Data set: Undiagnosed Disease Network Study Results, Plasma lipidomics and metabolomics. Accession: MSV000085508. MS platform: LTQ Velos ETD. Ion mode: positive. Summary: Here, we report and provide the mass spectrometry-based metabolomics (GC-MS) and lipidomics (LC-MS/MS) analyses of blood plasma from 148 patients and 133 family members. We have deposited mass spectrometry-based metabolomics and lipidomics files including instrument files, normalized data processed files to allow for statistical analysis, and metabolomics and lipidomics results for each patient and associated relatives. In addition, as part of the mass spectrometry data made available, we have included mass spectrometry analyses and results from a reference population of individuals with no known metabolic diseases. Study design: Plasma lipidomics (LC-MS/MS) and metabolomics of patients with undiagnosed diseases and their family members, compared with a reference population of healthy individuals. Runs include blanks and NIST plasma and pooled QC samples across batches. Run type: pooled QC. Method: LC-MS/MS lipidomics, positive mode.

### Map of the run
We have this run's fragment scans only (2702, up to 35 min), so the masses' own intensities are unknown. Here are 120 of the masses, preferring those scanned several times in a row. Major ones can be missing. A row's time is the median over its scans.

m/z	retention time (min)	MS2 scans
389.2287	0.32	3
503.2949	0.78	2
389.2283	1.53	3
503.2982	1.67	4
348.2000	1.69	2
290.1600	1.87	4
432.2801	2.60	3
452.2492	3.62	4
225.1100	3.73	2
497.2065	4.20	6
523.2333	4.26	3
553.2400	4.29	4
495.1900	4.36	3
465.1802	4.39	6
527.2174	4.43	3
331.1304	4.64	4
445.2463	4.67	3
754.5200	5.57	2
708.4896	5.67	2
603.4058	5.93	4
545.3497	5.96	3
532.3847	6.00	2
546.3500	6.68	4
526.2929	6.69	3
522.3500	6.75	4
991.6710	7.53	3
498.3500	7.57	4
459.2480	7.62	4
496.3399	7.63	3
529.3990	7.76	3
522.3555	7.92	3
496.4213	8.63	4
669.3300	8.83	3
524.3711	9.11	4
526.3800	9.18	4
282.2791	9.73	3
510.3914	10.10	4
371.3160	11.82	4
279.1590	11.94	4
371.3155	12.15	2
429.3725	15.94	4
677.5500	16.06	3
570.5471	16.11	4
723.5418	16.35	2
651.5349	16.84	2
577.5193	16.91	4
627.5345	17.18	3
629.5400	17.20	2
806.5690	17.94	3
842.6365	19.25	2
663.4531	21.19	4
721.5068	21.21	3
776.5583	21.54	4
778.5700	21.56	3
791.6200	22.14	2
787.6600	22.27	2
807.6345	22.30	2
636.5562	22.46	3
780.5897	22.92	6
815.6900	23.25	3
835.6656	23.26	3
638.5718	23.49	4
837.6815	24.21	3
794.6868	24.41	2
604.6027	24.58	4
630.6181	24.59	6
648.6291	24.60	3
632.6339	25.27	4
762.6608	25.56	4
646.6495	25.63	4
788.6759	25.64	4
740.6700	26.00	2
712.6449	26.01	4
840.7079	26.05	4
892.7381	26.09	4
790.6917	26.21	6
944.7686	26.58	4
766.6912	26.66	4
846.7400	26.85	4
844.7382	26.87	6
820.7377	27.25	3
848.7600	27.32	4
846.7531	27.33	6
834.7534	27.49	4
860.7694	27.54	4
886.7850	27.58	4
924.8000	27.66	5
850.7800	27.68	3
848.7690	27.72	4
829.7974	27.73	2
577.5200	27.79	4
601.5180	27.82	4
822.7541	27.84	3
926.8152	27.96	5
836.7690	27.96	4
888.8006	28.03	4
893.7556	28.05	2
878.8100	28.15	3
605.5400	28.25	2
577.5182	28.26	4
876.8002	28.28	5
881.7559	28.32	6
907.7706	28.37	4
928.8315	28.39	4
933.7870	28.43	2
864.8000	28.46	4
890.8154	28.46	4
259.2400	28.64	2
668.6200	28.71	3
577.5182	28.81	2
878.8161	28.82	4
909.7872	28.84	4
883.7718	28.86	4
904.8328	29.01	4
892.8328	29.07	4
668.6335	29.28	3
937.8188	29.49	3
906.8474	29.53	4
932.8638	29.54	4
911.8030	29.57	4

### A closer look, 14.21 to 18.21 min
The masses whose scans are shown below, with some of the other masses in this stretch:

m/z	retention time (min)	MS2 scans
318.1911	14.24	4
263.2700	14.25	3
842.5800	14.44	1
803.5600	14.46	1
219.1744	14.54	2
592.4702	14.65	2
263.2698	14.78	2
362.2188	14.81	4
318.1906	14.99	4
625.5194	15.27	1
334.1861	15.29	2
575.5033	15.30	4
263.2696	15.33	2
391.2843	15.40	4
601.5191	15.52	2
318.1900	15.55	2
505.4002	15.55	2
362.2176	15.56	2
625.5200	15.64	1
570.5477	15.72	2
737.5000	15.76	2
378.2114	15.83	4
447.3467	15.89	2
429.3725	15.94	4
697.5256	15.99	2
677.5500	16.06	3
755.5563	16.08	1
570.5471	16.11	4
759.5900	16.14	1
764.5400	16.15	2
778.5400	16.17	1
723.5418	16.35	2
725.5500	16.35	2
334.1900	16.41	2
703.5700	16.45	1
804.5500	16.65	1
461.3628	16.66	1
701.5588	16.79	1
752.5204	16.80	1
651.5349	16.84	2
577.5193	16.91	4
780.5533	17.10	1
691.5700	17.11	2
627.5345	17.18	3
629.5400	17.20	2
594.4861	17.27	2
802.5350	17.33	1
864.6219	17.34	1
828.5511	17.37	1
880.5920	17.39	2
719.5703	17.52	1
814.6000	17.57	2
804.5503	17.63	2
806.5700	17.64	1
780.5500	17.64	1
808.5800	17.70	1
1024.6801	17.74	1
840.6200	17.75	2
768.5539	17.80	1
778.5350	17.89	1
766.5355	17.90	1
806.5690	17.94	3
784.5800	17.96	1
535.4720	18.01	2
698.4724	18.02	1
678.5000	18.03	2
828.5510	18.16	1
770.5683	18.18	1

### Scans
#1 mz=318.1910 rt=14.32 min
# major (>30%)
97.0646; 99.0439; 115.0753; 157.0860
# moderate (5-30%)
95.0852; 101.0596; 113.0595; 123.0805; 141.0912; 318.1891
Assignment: C15H28NO6+; most likely C15H24O6 as [M+NH4]+. No structure assigned. (p = 0.87).
Annotated peaks: 318.1891 C15H28NO6+ (precursor) | 157.0860 C8H13O3+ | 141.0912 C8H13O2+ | 123.0805 C8H11O+ | 115.0753 C6H11O2+ | 113.0595 C6H9O2+ | 101.0596 C5H9O2+ | 99.0439 C5H7O2+ | 97.0646 C6H9O+ | 95.0852 C7H11+
Chance of each structure for C15H24O6 [M+NH4]+: CC=COC1C(C2COC(C)(C)O2)OC2OC(C)(C)OC21 0.11 | something else 0.89

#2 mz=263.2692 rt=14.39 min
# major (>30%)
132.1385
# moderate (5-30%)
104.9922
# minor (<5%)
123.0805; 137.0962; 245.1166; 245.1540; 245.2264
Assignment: Ion formula probably C14H35N2O2+. (p = 0.74).
Annotated peaks: 132.1385 C7H18NO+

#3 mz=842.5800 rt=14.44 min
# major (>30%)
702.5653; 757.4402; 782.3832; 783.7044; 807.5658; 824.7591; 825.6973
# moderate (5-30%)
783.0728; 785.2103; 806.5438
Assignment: Ion formula probably C50H76N5O6+. Another ion of the same compound would help confirm this.

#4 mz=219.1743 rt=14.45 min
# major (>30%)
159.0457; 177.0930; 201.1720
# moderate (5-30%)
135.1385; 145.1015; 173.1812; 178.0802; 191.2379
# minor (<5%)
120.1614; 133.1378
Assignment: Ion formula probably C15H23O+. This scan alone may not settle the call. Much of the strong signal is not assigned to this ion.

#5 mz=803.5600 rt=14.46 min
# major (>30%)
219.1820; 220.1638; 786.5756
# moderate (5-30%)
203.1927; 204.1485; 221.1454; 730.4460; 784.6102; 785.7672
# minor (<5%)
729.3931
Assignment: Ion formula probably C48H73N4O6+. What was isolated is the M+2 isotope of that ion.

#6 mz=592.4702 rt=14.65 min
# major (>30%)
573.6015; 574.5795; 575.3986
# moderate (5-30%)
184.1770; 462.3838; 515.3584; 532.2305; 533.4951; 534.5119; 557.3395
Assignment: The ion is C32H67NO6P+. This scan alone may not settle the call. Much of the strong signal is not assigned to this ion.

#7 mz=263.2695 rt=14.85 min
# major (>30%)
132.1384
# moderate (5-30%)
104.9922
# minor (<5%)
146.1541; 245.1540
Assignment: Ion formula probably C14H35N2O2+. (p = 0.74).
Annotated peaks: 132.1384 C7H18NO+

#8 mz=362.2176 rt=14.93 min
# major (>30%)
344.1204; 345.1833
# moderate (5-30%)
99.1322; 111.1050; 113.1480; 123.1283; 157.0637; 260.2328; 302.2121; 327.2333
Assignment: The ion is C17H32NO7+. This scan alone may not settle the call. Much of the strong signal is not assigned to this ion.

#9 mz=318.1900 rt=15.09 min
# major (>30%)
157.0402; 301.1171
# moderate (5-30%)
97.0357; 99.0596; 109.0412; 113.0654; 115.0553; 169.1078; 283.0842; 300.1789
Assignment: The ion is C15H28NO6+. This scan alone may not settle the call. Much of the strong signal is not assigned to this ion.

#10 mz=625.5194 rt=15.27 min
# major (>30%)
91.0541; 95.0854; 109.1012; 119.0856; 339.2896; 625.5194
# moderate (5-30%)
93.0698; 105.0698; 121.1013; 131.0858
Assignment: C41H69O4+; most likely C41H70O5 as [M+H-H2O]+. No structure assigned. (p = 0.98). Likely class: Glycerolipids.
Annotated peaks: 625.5194 C41H69O4+ (precursor) | 339.2896 C21H39O3+ | 131.0858 C10H11+ | 121.1013 C9H13+ | 119.0856 C9H11+ | 109.1012 C8H13+ | 105.0698 C8H9+ | 95.0854 C7H11+ | 93.0698 C7H9+ | 91.0541 C7H7+

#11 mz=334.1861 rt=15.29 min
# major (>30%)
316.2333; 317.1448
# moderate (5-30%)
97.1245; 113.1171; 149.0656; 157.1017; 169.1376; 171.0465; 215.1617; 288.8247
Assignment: Ion formula probably C15H28NO7+. This scan alone may not settle the call. Much of the strong signal is not assigned to this ion.

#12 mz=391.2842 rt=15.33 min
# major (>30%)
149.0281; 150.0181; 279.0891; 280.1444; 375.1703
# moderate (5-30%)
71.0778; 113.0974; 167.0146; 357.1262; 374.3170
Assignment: Ion formula probably C24H39O4+. Much of the strong signal is not assigned to this ion.

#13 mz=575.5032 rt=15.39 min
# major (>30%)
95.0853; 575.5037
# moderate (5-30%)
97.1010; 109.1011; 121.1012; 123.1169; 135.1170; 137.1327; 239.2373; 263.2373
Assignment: The ion is C37H67O4+. (p = 0.99). Likely class: Glycerolipids.
Annotated peaks: 575.5037 C37H67O4+ (precursor) | 263.2373 C18H31O+ | 239.2373 C16H31O+ | 137.1327 C10H17+ | 135.1170 C10H15+ | 123.1169 C9H15+ | 121.1012 C9H13+ | 109.1011 C8H13+ | 97.1010 C7H13+ | 95.0853 C7H11+

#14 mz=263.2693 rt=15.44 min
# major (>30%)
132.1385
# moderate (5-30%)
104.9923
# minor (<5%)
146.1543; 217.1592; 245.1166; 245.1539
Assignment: Ion formula probably C14H35N2O2+. (p = 0.74).
Annotated peaks: 132.1385 C7H18NO+

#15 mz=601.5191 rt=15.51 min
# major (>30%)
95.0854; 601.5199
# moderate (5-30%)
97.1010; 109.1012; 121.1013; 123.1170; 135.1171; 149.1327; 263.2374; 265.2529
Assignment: C39H69O4+; most likely C39H70O5 as [M+H-H2O]+. No structure assigned. (p = 0.84).
Annotated peaks: 601.5199 C39H69O4+ (precursor) | 265.2529 C18H33O+ | 263.2374 C18H31O+ | 149.1327 C11H17+ | 135.1171 C10H15+ | 123.1170 C9H15+ | 121.1013 C9H13+ | 109.1012 C8H13+ | 97.1010 C7H13+ | 95.0854 C7H11+

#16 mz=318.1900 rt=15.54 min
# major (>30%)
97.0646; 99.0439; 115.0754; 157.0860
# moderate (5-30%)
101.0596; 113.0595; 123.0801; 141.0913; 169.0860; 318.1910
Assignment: C15H28NO6+; most likely C15H24O6 as [M+NH4]+. No structure assigned. (p = 0.87).
Annotated peaks: 318.1910 C15H28NO6+ (precursor) | 169.0860 C9H13O3+ | 157.0860 C8H13O3+ | 141.0913 C8H13O2+ | 123.0801 C8H11O+ | 115.0754 C6H11O2+ | 113.0595 C6H9O2+ | 101.0596 C5H9O2+ | 99.0439 C5H7O2+ | 97.0646 C6H9O+
Chance of each structure for C15H24O6 [M+NH4]+: CC=COC1C(C2COC(C)(C)O2)OC2OC(C)(C)OC21 0.11 | something else 0.89

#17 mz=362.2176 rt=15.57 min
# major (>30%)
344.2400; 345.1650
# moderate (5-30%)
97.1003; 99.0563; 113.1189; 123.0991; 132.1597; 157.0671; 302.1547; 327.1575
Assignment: The ion is C17H32NO7+. This scan alone may not settle the call. Much of the strong signal is not assigned to this ion.

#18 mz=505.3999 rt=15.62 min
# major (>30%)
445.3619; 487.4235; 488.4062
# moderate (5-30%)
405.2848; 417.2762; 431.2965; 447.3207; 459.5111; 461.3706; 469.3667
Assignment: Ion formula probably C30H53N2O4+. This scan alone may not settle the call. Much of the strong signal is not assigned to this ion.

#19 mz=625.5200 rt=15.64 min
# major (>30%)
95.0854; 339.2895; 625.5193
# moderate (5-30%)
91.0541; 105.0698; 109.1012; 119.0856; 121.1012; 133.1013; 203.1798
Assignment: C41H69O4+; most likely C41H70O5 as [M+H-H2O]+. No structure assigned. (p = 0.98). Likely class: Glycerolipids.
Annotated peaks: 625.5193 C41H69O4+ (precursor) | 339.2895 C21H39O3+ | 203.1798 C15H23+ | 133.1013 C10H13+ | 121.1012 C9H13+ | 119.0856 C9H11+ | 109.1012 C8H13+ | 105.0698 C8H9+ | 95.0854 C7H11+ | 91.0541 C7H7+

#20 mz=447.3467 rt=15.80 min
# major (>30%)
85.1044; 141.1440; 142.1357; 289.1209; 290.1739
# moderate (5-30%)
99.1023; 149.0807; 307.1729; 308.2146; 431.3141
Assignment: Ion formula probably C28H47O4+. Much of the strong signal is not assigned to this ion.

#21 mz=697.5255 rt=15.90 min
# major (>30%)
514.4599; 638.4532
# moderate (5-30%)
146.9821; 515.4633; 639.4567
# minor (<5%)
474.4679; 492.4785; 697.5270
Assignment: [M+Na]+ of SM 32:1;O2, C37H75N2O6P. (p = 0.97).
Annotated peaks: 697.5270 C37H75N2NaO6P+ (precursor) | 638.4532 C34H66NNaO6P+ | 146.9821 C2H5NaO4P+

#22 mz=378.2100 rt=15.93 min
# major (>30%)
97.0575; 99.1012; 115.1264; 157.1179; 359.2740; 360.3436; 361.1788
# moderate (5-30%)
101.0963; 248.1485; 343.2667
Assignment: By mass alone: 101.0963 C6H13O+.

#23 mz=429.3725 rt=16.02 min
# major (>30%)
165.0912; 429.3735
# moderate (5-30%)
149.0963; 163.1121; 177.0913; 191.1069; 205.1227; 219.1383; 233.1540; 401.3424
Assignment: The ion is C29H49O2+. (p = 0.99). Likely class: Prenol lipids.
Annotated peaks: 429.3735 C29H49O2+ (precursor) | 401.3424 C27H45O2+ | 233.1540 C15H21O2+ | 219.1383 C14H19O2+ | 205.1227 C13H17O2+ | 191.1069 C12H15O2+ | 177.0913 C11H13O2+ | 165.0912 C10H13O2+ | 163.1121 C11H15O+ | 149.0963 C10H13O+

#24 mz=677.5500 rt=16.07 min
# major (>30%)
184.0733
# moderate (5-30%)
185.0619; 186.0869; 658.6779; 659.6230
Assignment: Likely inorganic or metal-containing ion. This scan alone may not settle the call. (p = 0.78)

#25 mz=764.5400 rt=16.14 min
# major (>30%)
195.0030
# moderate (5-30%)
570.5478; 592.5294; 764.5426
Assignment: Ion formula probably C40H79NO10P+. This scan alone may not settle the call. Much of the strong signal is not assigned to this ion.

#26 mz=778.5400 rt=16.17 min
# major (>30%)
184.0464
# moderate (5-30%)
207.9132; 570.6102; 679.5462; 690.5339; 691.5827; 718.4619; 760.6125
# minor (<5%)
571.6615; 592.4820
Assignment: Ion formula probably C44H77NO8P+. This scan alone may not settle the call.

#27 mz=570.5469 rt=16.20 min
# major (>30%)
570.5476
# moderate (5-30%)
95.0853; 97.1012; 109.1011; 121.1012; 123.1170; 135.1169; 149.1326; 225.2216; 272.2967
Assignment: By mass alone: 149.1326 C11H17+, 135.1169 C10H15+, 123.1170 C9H15+, 121.1012 C9H13+, 109.1011 C8H13+, 97.1012 C7H13+, 95.0853 C7H11+.

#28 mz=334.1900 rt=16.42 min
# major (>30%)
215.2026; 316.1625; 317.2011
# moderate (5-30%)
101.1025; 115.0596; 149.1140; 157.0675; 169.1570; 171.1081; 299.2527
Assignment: Not annotated.

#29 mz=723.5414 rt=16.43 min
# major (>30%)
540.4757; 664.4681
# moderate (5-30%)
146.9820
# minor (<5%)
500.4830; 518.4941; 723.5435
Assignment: Tentatively the lipid SM 34:2;O2 (C39H77N2O6P, [M+Na]+). (p = 0.55).
Annotated peaks: 723.5435 C39H77N2NaO6P+ (precursor) | 664.4681 C36H68NNaO6P+ | 146.9820 C2H5NaO4P+

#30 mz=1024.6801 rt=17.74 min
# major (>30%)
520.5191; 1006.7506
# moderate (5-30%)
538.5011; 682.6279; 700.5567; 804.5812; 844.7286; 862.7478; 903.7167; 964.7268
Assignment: Ion formula probably C52H98NO18+. This scan alone may not settle the call. Much of the strong signal is not assigned to this ion.

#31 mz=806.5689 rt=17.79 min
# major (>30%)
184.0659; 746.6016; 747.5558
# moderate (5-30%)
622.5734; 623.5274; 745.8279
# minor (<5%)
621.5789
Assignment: Ion formula probably C46H81NO8P+. This scan alone may not settle the call.

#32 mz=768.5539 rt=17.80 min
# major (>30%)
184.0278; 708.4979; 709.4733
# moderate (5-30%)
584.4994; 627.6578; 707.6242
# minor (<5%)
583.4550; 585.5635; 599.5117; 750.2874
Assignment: C43H79NO8P+; most likely C43H78NO8P as [M+H]+. No structure assigned. This scan alone may not settle the call. (p = 0.75).
Annotated peaks: 708.4979 C40H71NO7P+ | 585.5635 C40H73O2+ | 184.0278 C8H9O3P+•

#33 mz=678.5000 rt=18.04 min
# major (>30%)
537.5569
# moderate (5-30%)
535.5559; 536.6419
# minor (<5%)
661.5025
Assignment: Likely inorganic or metal-containing ion. (p = 0.65)

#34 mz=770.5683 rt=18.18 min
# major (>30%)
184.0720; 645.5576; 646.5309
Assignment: The ion is C43H81NO8P+. (p = 0.92).
Annotated peaks: 646.5309 C40H73NO3P+ | 645.5576 C38H78O5P+

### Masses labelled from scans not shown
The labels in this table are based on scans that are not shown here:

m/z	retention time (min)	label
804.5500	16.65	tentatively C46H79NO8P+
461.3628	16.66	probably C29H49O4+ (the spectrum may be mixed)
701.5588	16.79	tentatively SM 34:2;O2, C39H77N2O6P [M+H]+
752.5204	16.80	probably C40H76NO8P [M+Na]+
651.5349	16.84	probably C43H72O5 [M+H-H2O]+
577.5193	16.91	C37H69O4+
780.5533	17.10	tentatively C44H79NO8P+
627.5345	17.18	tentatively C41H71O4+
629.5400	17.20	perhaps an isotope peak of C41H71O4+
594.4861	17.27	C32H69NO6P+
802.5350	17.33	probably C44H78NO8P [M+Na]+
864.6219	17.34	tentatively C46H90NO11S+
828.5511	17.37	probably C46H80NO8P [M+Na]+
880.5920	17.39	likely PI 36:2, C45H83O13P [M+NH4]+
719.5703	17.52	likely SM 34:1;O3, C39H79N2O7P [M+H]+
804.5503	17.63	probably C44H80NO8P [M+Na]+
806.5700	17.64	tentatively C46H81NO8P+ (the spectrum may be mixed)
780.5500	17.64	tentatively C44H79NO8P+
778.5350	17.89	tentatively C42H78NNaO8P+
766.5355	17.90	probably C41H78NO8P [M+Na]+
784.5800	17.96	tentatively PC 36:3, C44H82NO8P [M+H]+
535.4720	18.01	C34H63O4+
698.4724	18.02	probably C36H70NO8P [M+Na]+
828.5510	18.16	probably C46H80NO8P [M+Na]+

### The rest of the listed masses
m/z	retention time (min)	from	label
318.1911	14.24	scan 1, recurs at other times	probably C15H24O6 [M+NH4]+ (perhaps background, or a peak's tail)
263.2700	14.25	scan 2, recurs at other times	tentatively C14H35N2O2+ (perhaps background, or a peak's tail)
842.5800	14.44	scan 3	tentatively C50H76N5O6+
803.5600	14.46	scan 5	perhaps an isotope peak of C48H73N4O6+
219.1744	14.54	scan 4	tentatively C15H23O+ (the spectrum may be mixed)
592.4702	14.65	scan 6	probably C32H67NO6P+ (the spectrum may be mixed)
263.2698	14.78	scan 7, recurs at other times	tentatively C14H35N2O2+ (perhaps background, or a peak's tail)
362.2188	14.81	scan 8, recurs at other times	probably C17H32NO7+ (the spectrum may be mixed) (perhaps background, or a peak's tail)
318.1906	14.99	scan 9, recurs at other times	probably C15H28NO6+ (the spectrum may be mixed) (perhaps background, or a peak's tail)
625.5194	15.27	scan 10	probably C41H70O5 [M+H-H2O]+
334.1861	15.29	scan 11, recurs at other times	tentatively C15H28NO7+ (the spectrum may be mixed) (perhaps background, or a peak's tail)
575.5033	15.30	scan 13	C37H67O4+
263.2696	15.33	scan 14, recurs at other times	tentatively C14H35N2O2+ (perhaps background, or a peak's tail)
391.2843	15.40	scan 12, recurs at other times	tentatively C24H39O4+ (the spectrum may be mixed) (perhaps background, or a peak's tail)
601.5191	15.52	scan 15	probably C39H70O5 [M+H-H2O]+
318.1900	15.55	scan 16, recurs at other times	probably C15H24O6 [M+NH4]+ (perhaps background, or a peak's tail)
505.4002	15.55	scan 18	tentatively C30H53N2O4+ (the spectrum may be mixed)
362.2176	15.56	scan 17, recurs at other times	probably C17H32NO7+ (the spectrum may be mixed) (perhaps background, or a peak's tail)
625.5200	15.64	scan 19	probably C41H70O5 [M+H-H2O]+
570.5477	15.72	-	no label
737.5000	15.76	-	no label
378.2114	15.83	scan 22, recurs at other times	no label (perhaps background, or a peak's tail)
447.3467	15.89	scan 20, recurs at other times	tentatively C28H47O4+ (the spectrum may be mixed) (perhaps background, or a peak's tail)
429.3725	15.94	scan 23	C29H49O2+
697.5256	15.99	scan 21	SM 32:1;O2, C37H75N2O6P [M+Na]+
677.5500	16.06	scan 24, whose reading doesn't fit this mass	no label
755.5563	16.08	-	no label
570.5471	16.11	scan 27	no label
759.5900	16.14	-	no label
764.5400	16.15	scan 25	tentatively C40H79NO10P+ (the spectrum may be mixed)
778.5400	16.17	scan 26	tentatively C44H77NO8P+
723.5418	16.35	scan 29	tentatively SM 34:2;O2, C39H77N2O6P [M+Na]+
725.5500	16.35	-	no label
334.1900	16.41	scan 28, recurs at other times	no label (perhaps background, or a peak's tail)
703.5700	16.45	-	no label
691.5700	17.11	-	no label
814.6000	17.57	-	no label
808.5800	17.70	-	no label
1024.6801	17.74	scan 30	tentatively C52H98NO18+ (the spectrum may be mixed)
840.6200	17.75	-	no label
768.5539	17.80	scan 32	probably C43H78NO8P [M+H]+
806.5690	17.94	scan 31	tentatively C46H81NO8P+
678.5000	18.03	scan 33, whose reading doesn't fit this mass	no label
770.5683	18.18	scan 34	C43H81NO8P+